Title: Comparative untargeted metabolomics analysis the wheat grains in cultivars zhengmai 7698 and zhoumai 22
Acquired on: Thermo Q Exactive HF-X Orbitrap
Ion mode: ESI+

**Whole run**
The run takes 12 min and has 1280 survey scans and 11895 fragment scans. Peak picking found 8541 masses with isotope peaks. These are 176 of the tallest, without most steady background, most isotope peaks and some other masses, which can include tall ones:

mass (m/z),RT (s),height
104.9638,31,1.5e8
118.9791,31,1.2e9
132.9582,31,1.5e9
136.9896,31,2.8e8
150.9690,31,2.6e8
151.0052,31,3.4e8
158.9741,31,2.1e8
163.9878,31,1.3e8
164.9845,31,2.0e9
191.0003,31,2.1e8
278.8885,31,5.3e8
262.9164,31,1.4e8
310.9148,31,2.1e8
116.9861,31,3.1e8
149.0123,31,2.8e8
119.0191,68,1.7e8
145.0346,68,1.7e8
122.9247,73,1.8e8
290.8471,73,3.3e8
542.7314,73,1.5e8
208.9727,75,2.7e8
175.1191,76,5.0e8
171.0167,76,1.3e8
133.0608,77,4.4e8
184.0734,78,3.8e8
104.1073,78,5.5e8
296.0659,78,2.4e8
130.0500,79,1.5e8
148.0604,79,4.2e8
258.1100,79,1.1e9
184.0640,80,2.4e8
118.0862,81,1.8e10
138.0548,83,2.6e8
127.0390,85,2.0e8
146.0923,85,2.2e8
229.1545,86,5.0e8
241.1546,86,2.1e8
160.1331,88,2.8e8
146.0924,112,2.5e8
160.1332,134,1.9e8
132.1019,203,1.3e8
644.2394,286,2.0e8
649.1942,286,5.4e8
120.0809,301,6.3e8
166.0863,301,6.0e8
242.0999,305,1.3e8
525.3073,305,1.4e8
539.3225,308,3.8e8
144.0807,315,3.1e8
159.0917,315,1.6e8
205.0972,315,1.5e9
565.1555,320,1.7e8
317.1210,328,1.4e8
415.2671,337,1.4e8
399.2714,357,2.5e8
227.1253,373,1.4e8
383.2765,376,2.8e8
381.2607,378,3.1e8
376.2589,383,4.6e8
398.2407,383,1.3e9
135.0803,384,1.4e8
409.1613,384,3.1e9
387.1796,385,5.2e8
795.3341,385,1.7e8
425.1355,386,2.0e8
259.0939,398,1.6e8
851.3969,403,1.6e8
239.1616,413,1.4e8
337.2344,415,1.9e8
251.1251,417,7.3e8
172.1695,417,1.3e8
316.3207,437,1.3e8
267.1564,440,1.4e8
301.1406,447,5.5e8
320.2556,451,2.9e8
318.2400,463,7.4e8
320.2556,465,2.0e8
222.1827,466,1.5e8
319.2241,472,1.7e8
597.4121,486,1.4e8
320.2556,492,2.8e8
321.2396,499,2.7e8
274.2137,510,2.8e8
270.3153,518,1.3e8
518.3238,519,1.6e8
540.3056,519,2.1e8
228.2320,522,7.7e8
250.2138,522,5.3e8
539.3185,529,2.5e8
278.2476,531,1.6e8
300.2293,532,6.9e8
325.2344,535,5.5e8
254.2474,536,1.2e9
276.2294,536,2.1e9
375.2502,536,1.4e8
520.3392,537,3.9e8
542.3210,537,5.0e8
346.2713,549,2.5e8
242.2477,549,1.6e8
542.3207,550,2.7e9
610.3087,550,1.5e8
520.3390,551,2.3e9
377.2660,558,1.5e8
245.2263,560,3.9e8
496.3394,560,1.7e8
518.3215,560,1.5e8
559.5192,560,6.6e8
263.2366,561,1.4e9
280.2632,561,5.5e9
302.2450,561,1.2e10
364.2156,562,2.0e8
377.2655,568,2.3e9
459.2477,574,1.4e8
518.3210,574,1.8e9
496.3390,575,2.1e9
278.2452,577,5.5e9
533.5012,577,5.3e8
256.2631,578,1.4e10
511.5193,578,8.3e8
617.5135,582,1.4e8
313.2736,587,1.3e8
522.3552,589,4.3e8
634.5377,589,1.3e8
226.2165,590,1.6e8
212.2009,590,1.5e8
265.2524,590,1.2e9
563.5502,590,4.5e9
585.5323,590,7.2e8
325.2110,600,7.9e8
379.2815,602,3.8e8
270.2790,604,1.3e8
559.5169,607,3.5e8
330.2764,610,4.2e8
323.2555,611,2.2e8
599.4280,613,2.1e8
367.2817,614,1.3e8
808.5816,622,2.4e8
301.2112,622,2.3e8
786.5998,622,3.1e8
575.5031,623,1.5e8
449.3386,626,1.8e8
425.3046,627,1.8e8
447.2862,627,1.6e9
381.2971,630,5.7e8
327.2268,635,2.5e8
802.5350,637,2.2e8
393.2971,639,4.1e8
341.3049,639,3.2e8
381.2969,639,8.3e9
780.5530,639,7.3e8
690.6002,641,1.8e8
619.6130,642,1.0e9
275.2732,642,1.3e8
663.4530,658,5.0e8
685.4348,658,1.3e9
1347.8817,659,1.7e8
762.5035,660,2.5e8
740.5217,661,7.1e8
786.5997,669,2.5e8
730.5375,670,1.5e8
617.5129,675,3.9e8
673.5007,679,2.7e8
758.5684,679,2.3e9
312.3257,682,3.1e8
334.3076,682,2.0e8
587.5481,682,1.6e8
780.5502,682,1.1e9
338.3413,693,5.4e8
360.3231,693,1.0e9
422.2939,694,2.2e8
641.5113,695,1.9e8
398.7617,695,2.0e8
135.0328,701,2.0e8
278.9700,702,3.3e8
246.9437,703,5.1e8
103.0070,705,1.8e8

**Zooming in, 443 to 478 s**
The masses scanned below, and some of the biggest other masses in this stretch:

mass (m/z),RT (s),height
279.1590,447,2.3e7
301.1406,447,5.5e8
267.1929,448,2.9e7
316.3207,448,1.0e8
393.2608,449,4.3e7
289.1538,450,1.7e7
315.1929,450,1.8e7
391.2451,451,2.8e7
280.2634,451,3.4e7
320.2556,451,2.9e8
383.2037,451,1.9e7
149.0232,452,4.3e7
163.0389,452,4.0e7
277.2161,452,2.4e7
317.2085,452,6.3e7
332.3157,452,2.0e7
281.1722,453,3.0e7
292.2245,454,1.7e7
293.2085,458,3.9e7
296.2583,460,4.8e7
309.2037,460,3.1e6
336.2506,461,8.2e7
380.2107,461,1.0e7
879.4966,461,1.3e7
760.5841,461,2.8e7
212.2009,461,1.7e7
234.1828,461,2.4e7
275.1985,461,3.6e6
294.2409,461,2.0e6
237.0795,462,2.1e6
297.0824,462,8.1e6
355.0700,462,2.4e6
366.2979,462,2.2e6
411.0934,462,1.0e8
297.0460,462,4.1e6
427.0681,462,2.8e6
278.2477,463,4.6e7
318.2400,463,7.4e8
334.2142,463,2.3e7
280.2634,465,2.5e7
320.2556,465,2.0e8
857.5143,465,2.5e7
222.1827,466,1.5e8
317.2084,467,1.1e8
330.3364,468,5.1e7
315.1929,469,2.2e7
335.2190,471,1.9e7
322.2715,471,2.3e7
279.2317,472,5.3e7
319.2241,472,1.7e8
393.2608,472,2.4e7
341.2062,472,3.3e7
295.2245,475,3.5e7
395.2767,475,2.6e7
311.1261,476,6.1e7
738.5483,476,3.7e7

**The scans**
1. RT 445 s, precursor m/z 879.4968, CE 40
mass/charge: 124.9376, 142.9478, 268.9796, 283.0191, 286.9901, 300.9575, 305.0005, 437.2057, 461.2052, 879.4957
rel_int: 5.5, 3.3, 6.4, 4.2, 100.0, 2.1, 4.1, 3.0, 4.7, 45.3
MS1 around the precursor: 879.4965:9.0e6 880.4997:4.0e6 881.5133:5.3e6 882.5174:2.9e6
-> Tentatively the lipid PI 36:5 (C45H77O13P, [M+Na]+). A better scan would help confirm this. Confidence 0.68.
Peak formulas, by exact mass: 283.0191 C6H13NaO9P+; 879.4957 C45H77NaO13P+ (precursor)

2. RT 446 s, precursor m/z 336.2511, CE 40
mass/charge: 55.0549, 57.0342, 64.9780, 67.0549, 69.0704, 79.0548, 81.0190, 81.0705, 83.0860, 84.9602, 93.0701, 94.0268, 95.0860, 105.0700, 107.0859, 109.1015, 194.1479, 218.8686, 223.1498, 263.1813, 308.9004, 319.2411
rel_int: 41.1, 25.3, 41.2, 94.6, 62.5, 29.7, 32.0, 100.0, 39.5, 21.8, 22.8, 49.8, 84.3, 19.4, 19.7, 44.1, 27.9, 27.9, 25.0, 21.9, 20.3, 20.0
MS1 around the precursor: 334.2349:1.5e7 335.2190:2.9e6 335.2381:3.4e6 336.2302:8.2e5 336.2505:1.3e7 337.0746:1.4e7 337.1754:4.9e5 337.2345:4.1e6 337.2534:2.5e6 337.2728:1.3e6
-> Ion formula C18H35NNaO3+; adduct and structure open. Another ion of the same compound would help confirm this. Confidence 0.92.
Peak formulas, by exact mass: 55.0549 C4H7+; 57.0342 C3H5O+; 67.0549 C5H7+; 69.0704 C5H9+; 79.0548 C6H7+; 81.0705 C6H9+; 83.0860 C6H11+; 93.0701 C7H9+; 94.0268 C3H5NNaO+; 95.0860 C7H11+; 105.0700 C8H9+; 107.0859 C8H11+; 109.1015 C8H13+

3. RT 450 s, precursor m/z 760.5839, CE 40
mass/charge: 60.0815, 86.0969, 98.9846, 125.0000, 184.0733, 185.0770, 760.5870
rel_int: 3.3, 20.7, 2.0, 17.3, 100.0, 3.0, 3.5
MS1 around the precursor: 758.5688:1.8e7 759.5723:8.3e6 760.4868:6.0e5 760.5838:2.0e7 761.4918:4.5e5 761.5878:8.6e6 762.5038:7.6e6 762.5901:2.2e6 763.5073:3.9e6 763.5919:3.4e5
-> Level 3: PC 34:1 | C42H82NO8P | [M+H]+.
Peak formulas, by exact mass: 86.0969 C5H12N+; 125.0000 C2H6O4P+; 184.0733 C5H15NO4P+; 760.5870 C42H83NO8P+ (precursor)

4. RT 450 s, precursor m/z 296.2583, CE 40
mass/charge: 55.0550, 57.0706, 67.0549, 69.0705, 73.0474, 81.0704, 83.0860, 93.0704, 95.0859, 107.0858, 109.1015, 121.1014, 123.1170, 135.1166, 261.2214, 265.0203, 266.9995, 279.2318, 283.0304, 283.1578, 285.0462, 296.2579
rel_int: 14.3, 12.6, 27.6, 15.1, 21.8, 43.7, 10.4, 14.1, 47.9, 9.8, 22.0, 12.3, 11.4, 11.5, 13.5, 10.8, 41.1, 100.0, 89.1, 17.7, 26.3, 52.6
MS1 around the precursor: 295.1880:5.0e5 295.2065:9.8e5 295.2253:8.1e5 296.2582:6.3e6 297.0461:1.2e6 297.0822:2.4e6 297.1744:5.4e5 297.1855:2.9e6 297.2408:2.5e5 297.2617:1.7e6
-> Ion formula C18H34NO2+; adduct and structure open. Another ion of the same compound would help confirm this. Confidence 0.96.
Peak formulas, by exact mass: 55.0550 C4H7+; 57.0706 C4H9+; 67.0549 C5H7+; 69.0705 C5H9+; 81.0704 C6H9+; 83.0860 C6H11+; 93.0704 C7H9+; 95.0859 C7H11+; 107.0858 C8H11+; 109.1015 C8H13+; 121.1014 C9H13+; 123.1170 C9H15+; 135.1166 C10H15+; 261.2214 C18H29O+; 279.2318 C18H31O2+; 296.2579 C18H34NO2+ (precursor)

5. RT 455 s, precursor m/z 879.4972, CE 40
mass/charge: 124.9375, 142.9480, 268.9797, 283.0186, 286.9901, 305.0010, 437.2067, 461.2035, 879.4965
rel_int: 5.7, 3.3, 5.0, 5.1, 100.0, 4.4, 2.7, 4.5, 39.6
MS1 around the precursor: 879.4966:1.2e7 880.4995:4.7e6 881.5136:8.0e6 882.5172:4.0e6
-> Likely formula C45H77O13P ([M+Na]+, ion C45H77NaO13P+). Confidence 0.86. Class: Glycerophospholipids. A better scan would help confirm this.
Peak formulas, by exact mass: 283.0186 C6H13NaO9P+; 879.4965 C45H77NaO13P+ (precursor)

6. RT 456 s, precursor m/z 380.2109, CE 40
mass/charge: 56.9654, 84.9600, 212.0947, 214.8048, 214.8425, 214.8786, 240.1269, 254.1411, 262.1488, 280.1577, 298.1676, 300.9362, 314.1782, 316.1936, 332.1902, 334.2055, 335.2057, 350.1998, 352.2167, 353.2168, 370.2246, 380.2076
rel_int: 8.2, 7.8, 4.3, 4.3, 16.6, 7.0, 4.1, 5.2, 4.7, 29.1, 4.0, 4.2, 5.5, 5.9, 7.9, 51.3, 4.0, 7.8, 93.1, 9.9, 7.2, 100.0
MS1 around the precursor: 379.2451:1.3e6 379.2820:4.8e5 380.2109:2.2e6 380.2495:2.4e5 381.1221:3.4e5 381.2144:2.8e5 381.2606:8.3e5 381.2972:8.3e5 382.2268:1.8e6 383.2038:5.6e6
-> Precursor loses CO to 352.2167, CH2O2 to 334.2055. Formula candidates: C17H34NO6S+, score 0.49; C19H31N3O3P+, score 0.19.

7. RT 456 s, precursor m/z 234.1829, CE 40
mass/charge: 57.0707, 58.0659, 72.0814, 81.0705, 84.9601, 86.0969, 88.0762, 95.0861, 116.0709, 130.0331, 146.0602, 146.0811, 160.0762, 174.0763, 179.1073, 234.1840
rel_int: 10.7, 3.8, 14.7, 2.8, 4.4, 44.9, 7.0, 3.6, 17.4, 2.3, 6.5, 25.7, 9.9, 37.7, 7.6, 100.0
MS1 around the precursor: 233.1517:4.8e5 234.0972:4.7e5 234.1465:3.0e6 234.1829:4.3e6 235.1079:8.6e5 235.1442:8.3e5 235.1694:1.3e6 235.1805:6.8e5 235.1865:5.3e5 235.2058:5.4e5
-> Ion formula C13H25NNaO+; adduct and structure open. Another ion of the same compound would help confirm this.

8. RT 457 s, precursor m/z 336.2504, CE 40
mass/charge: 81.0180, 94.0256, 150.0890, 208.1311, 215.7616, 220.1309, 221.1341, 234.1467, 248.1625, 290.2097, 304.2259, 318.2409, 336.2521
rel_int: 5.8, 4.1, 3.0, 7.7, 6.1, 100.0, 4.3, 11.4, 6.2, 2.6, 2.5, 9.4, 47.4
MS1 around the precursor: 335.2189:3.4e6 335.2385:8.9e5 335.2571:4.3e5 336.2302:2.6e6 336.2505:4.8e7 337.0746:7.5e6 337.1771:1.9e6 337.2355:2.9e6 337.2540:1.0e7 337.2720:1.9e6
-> Formula candidates: C15H34N3O5+, score 0.27; C18H35NNaO3+, score 0.08.

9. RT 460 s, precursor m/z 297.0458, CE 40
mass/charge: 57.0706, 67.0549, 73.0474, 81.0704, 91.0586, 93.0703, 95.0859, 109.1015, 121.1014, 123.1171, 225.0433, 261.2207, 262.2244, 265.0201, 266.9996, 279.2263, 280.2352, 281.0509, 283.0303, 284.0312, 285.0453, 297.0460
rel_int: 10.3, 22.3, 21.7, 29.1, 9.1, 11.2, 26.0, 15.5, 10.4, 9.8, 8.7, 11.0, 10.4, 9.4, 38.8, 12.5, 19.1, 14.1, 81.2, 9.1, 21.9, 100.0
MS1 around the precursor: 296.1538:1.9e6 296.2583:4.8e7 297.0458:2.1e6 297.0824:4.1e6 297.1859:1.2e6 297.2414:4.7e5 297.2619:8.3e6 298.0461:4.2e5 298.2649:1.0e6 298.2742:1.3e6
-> Formula candidates: C13H14ClN2O2S+, score 0.62; C12H14N2O3PS+, score 0.30. The first would be C13H13ClN2O2S as [M+H]+. Under C13H14ClN2O2S+: assigned product ions: 283.0303 C12H12ClN2O2S+, 266.9996 C11H8ClN2O2S+, 265.0201 C12H10ClN2OS+, 225.0433 C10H10ClN2O2+, 121.1014 C9H13+, 95.0859 C7H11+, 93.0703 C7H9+, 81.0704 C6H9+, 67.0549 C5H7+, 57.0706 C4H9+. The spectrum may be mixed.

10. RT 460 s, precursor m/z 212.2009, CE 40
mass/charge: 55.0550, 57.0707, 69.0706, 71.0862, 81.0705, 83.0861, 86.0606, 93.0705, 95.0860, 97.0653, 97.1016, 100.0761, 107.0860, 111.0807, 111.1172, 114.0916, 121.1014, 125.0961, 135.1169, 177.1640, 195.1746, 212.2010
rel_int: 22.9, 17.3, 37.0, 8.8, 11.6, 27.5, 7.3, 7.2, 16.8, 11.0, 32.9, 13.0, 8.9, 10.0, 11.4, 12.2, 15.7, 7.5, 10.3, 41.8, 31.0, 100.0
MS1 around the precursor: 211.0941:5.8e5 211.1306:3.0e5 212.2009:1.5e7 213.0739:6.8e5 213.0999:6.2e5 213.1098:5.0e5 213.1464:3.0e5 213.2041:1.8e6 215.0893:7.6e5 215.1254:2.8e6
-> Ion formula C13H26NO+; adduct and structure open. Confidence 1.00.
Peak formulas, by exact mass: 55.0550 C4H7+; 57.0707 C4H9+; 69.0706 C5H9+; 71.0862 C5H11+; 81.0705 C6H9+; 83.0861 C6H11+; 86.0606 C4H8NO+; 93.0705 C7H9+; 95.0860 C7H11+; 97.0653 C6H9O+; 97.1016 C7H13+; 100.0761 C5H10NO+; 107.0860 C8H11+; 111.0807 C7H11O+; 111.1172 C8H15+; 114.0916 C6H12NO+; 125.0961 C8H13O+; 135.1169 C10H15+; 177.1640 C13H21+; 195.1746 C13H23O+; 212.2010 C13H26NO+ (precursor)

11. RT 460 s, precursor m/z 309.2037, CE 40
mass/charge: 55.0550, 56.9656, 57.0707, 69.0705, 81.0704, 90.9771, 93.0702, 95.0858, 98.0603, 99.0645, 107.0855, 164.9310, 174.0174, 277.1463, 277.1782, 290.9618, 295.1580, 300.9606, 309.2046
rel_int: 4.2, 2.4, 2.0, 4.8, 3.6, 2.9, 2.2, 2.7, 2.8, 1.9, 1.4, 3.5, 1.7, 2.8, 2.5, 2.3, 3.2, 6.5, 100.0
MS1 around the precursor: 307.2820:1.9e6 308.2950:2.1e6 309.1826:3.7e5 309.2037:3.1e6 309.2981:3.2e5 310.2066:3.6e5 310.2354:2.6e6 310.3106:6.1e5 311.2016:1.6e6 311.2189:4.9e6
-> Best ion formula, uncertain: C16H30NaO4+. The call may need more than this one scan.

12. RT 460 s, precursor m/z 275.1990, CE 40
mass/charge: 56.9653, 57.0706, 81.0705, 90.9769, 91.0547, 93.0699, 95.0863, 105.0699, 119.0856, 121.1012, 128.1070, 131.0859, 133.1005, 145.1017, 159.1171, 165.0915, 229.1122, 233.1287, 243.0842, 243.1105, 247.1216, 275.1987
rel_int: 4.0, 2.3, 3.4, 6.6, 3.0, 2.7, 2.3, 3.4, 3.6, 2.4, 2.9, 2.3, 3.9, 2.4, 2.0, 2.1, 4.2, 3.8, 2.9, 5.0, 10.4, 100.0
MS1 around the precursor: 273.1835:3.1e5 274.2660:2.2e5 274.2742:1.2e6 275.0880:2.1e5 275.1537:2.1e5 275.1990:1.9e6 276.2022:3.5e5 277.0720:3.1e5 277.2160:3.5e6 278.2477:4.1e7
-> Small ions: 159.1171 C12H15+, 131.0859 C10H11+, 121.1012 C9H13+, 119.0856 C9H11+, 105.0699 C8H9+, 95.0863 C7H11+, 93.0699 C7H9+, 91.0547 C7H7+, 81.0705 C6H9+, 57.0706 C4H9+.

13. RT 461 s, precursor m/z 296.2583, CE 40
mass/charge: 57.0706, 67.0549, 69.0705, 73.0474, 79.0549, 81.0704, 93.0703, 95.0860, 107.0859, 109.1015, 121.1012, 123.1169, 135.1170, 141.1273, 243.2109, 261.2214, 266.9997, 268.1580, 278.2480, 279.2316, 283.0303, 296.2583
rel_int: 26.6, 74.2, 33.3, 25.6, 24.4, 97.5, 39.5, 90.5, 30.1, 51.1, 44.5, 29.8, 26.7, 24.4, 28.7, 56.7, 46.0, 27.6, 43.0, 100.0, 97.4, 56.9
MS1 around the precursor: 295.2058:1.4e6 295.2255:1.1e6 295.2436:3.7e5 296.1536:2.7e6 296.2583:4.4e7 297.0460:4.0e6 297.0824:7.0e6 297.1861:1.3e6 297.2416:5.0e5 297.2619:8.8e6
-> Ion formula C18H34NO2+; adduct and structure open. Confidence 0.99.
Peak formulas, by exact mass: 57.0706 C4H9+; 67.0549 C5H7+; 69.0705 C5H9+; 79.0549 C6H7+; 81.0704 C6H9+; 93.0703 C7H9+; 95.0860 C7H11+; 107.0859 C8H11+; 109.1015 C8H13+; 121.1012 C9H13+; 123.1169 C9H15+; 135.1170 C10H15+; 141.1273 C9H17O+; 243.2109 C18H27+; 261.2214 C18H29O+; 278.2480 C18H32NO+; 279.2316 C18H31O2+; 296.2583 C18H34NO2+ (precursor)

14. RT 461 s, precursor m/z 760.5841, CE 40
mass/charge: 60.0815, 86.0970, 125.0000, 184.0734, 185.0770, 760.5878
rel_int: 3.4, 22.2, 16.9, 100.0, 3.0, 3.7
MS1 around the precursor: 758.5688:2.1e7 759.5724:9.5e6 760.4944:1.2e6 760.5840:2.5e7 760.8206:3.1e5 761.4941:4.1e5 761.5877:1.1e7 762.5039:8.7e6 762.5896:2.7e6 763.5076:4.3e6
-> PC 34:1, C42H82NO8P, [M+H]+; phosphatidylcholine by its class-specific fragments. Sum composition; the individual chains are not resolved.
Peak formulas, by exact mass: 86.0970 C5H12N+; 125.0000 C2H6O4P+; 184.0734 C5H15NO4P+; 760.5878 C42H83NO8P+ (precursor)

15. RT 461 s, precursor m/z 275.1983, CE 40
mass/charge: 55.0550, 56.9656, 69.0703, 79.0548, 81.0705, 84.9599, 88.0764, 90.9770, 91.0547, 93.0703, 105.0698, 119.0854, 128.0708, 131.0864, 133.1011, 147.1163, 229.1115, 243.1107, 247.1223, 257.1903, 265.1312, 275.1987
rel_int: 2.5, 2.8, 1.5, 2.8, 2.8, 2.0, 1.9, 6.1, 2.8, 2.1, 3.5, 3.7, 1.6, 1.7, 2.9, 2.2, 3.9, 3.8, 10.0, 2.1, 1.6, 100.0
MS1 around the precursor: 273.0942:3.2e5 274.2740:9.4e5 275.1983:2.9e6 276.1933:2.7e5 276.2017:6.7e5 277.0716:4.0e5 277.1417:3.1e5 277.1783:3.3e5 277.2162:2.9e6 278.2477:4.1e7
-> Small ions: 93.0703 C7H9+, 88.0764 C4H10NO+, 81.0705 C6H9+, 79.0548 C6H7+, 69.0703 C5H9+, 55.0550 C4H7+.

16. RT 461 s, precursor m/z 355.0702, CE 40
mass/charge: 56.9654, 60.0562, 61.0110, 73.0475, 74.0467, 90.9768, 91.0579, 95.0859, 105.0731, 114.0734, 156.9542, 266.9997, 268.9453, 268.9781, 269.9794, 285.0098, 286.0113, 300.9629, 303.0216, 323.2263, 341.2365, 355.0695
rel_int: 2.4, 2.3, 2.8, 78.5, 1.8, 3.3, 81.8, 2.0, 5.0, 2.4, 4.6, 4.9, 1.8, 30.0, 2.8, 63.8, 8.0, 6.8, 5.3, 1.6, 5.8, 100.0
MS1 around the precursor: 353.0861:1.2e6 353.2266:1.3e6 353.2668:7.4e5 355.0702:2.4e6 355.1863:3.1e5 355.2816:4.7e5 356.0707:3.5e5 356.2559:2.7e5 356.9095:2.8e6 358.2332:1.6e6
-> Reads as siloxane background ion. Confidence 0.95.

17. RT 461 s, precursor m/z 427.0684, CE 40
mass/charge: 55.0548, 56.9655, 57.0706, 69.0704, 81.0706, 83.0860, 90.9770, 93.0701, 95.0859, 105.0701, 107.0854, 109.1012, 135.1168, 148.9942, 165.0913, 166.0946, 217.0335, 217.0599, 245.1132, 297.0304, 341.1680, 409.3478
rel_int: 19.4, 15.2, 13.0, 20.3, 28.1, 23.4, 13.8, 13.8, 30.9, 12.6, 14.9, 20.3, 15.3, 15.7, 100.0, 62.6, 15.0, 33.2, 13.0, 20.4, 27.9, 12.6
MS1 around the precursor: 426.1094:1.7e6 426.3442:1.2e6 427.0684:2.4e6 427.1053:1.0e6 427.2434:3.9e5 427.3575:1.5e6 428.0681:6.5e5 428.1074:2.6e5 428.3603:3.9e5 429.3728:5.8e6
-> Small ions: 135.1168 C10H15+, 109.1012 C8H13+, 107.0854 C8H11+, 105.0701 C8H9+, 95.0859 C7H11+, 93.0701 C7H9+, 83.0860 C6H11+, 81.0706 C6H9+, 69.0704 C5H9+, 57.0706 C4H9+, 55.0548 C4H7+. The spectrum may be mixed.

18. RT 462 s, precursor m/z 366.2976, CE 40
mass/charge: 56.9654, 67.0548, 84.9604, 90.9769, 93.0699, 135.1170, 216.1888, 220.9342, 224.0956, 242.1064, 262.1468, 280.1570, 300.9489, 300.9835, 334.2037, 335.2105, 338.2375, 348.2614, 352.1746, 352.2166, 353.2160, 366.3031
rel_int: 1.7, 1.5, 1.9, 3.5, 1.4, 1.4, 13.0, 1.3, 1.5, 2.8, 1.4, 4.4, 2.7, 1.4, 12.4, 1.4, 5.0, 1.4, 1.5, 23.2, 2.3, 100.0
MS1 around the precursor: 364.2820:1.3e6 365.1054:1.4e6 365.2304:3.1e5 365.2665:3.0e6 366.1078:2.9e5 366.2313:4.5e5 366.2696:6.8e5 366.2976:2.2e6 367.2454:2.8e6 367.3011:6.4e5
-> Small ions: 135.1170 C10H15+, 93.0699 C7H9+, 67.0548 C5H7+.

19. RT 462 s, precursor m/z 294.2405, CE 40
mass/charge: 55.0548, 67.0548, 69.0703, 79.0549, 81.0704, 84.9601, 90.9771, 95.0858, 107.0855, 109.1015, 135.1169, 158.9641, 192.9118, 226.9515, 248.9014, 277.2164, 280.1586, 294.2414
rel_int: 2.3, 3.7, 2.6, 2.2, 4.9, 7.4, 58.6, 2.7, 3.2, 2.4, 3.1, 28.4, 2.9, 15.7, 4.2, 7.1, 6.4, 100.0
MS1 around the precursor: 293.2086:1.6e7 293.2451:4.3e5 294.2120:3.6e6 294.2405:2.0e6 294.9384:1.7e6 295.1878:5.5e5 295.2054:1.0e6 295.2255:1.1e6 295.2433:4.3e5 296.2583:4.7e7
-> Small ions: 81.0704 C6H9+, 67.0548 C5H7+. The spectrum may be mixed.

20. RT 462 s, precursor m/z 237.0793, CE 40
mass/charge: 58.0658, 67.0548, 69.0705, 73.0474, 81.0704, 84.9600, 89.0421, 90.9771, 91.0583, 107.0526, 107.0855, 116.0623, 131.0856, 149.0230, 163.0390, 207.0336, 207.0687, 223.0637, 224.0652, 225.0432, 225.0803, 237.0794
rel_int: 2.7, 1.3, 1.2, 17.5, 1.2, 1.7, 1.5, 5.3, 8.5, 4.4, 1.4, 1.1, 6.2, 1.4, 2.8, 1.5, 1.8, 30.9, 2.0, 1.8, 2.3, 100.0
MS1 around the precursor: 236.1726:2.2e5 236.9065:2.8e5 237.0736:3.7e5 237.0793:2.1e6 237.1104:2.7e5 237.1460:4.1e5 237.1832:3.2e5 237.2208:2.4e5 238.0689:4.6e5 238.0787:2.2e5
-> Reads as siloxane background ion. Confidence 0.95.

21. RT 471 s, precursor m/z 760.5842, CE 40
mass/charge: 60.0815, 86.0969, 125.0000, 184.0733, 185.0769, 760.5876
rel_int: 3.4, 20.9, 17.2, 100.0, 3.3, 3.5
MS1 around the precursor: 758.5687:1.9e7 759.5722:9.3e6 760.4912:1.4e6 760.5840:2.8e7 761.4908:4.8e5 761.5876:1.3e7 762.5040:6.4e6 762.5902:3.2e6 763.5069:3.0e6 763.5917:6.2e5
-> Level 3: PC 34:1 | C42H82NO8P | [M+H]+.
Peak formulas, by exact mass: 86.0969 C5H12N+; 125.0000 C2H6O4P+; 184.0733 C5H15NO4P+; 760.5876 C42H83NO8P+ (precursor)

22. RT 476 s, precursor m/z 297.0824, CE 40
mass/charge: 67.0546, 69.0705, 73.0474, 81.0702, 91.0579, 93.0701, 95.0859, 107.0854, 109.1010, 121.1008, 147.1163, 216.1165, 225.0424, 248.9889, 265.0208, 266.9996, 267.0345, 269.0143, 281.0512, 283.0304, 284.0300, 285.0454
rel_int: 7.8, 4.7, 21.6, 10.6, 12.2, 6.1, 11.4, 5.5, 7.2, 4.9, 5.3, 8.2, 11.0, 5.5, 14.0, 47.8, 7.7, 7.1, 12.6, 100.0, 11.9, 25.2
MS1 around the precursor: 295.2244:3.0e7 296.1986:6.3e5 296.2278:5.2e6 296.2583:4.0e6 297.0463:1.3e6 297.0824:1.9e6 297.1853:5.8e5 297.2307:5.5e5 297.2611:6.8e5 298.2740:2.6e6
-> Small ions: 107.0854 C8H11+, 95.0859 C7H11+, 93.0701 C7H9+, 81.0702 C6H9+, 67.0546 C5H7+. The spectrum may be mixed.

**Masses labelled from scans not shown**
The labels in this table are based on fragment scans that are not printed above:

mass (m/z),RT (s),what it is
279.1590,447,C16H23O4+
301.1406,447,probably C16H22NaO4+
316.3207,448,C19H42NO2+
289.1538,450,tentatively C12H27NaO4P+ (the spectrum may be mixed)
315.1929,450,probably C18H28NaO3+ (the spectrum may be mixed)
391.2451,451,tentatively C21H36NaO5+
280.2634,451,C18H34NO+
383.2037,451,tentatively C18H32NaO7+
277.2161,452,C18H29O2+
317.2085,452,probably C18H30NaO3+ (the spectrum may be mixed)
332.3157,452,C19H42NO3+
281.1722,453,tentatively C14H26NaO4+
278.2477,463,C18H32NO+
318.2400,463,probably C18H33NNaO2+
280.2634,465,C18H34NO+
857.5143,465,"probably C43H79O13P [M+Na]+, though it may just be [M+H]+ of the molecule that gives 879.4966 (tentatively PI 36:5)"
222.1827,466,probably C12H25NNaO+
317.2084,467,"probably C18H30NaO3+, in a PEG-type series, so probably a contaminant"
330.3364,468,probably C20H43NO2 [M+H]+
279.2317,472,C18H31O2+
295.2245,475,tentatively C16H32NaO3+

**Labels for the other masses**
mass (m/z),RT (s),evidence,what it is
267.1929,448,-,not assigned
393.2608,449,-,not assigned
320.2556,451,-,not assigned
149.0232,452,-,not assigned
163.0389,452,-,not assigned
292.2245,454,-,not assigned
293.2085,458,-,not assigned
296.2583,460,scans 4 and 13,probably C18H34NO2+
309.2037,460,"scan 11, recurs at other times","tentatively C16H30NaO4+ (perhaps background, or a peak's tail)"
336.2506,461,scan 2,probably C18H35NNaO3+
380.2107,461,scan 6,not assigned
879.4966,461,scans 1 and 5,"tentatively PI 36:5, C45H77O13P [M+Na]+"
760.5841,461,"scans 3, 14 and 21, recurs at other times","PC 34:1, C42H82NO8P [M+H]+ (perhaps background, or a peak's tail)"
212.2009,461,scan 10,C13H26NO+
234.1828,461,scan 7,probably C13H25NNaO+
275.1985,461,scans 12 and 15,not assigned
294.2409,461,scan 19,not assigned
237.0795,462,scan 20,probably a siloxane background ion
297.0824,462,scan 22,not assigned
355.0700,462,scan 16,probably a siloxane background ion
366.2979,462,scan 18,not assigned
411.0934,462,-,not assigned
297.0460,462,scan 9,not assigned
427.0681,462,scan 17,not assigned
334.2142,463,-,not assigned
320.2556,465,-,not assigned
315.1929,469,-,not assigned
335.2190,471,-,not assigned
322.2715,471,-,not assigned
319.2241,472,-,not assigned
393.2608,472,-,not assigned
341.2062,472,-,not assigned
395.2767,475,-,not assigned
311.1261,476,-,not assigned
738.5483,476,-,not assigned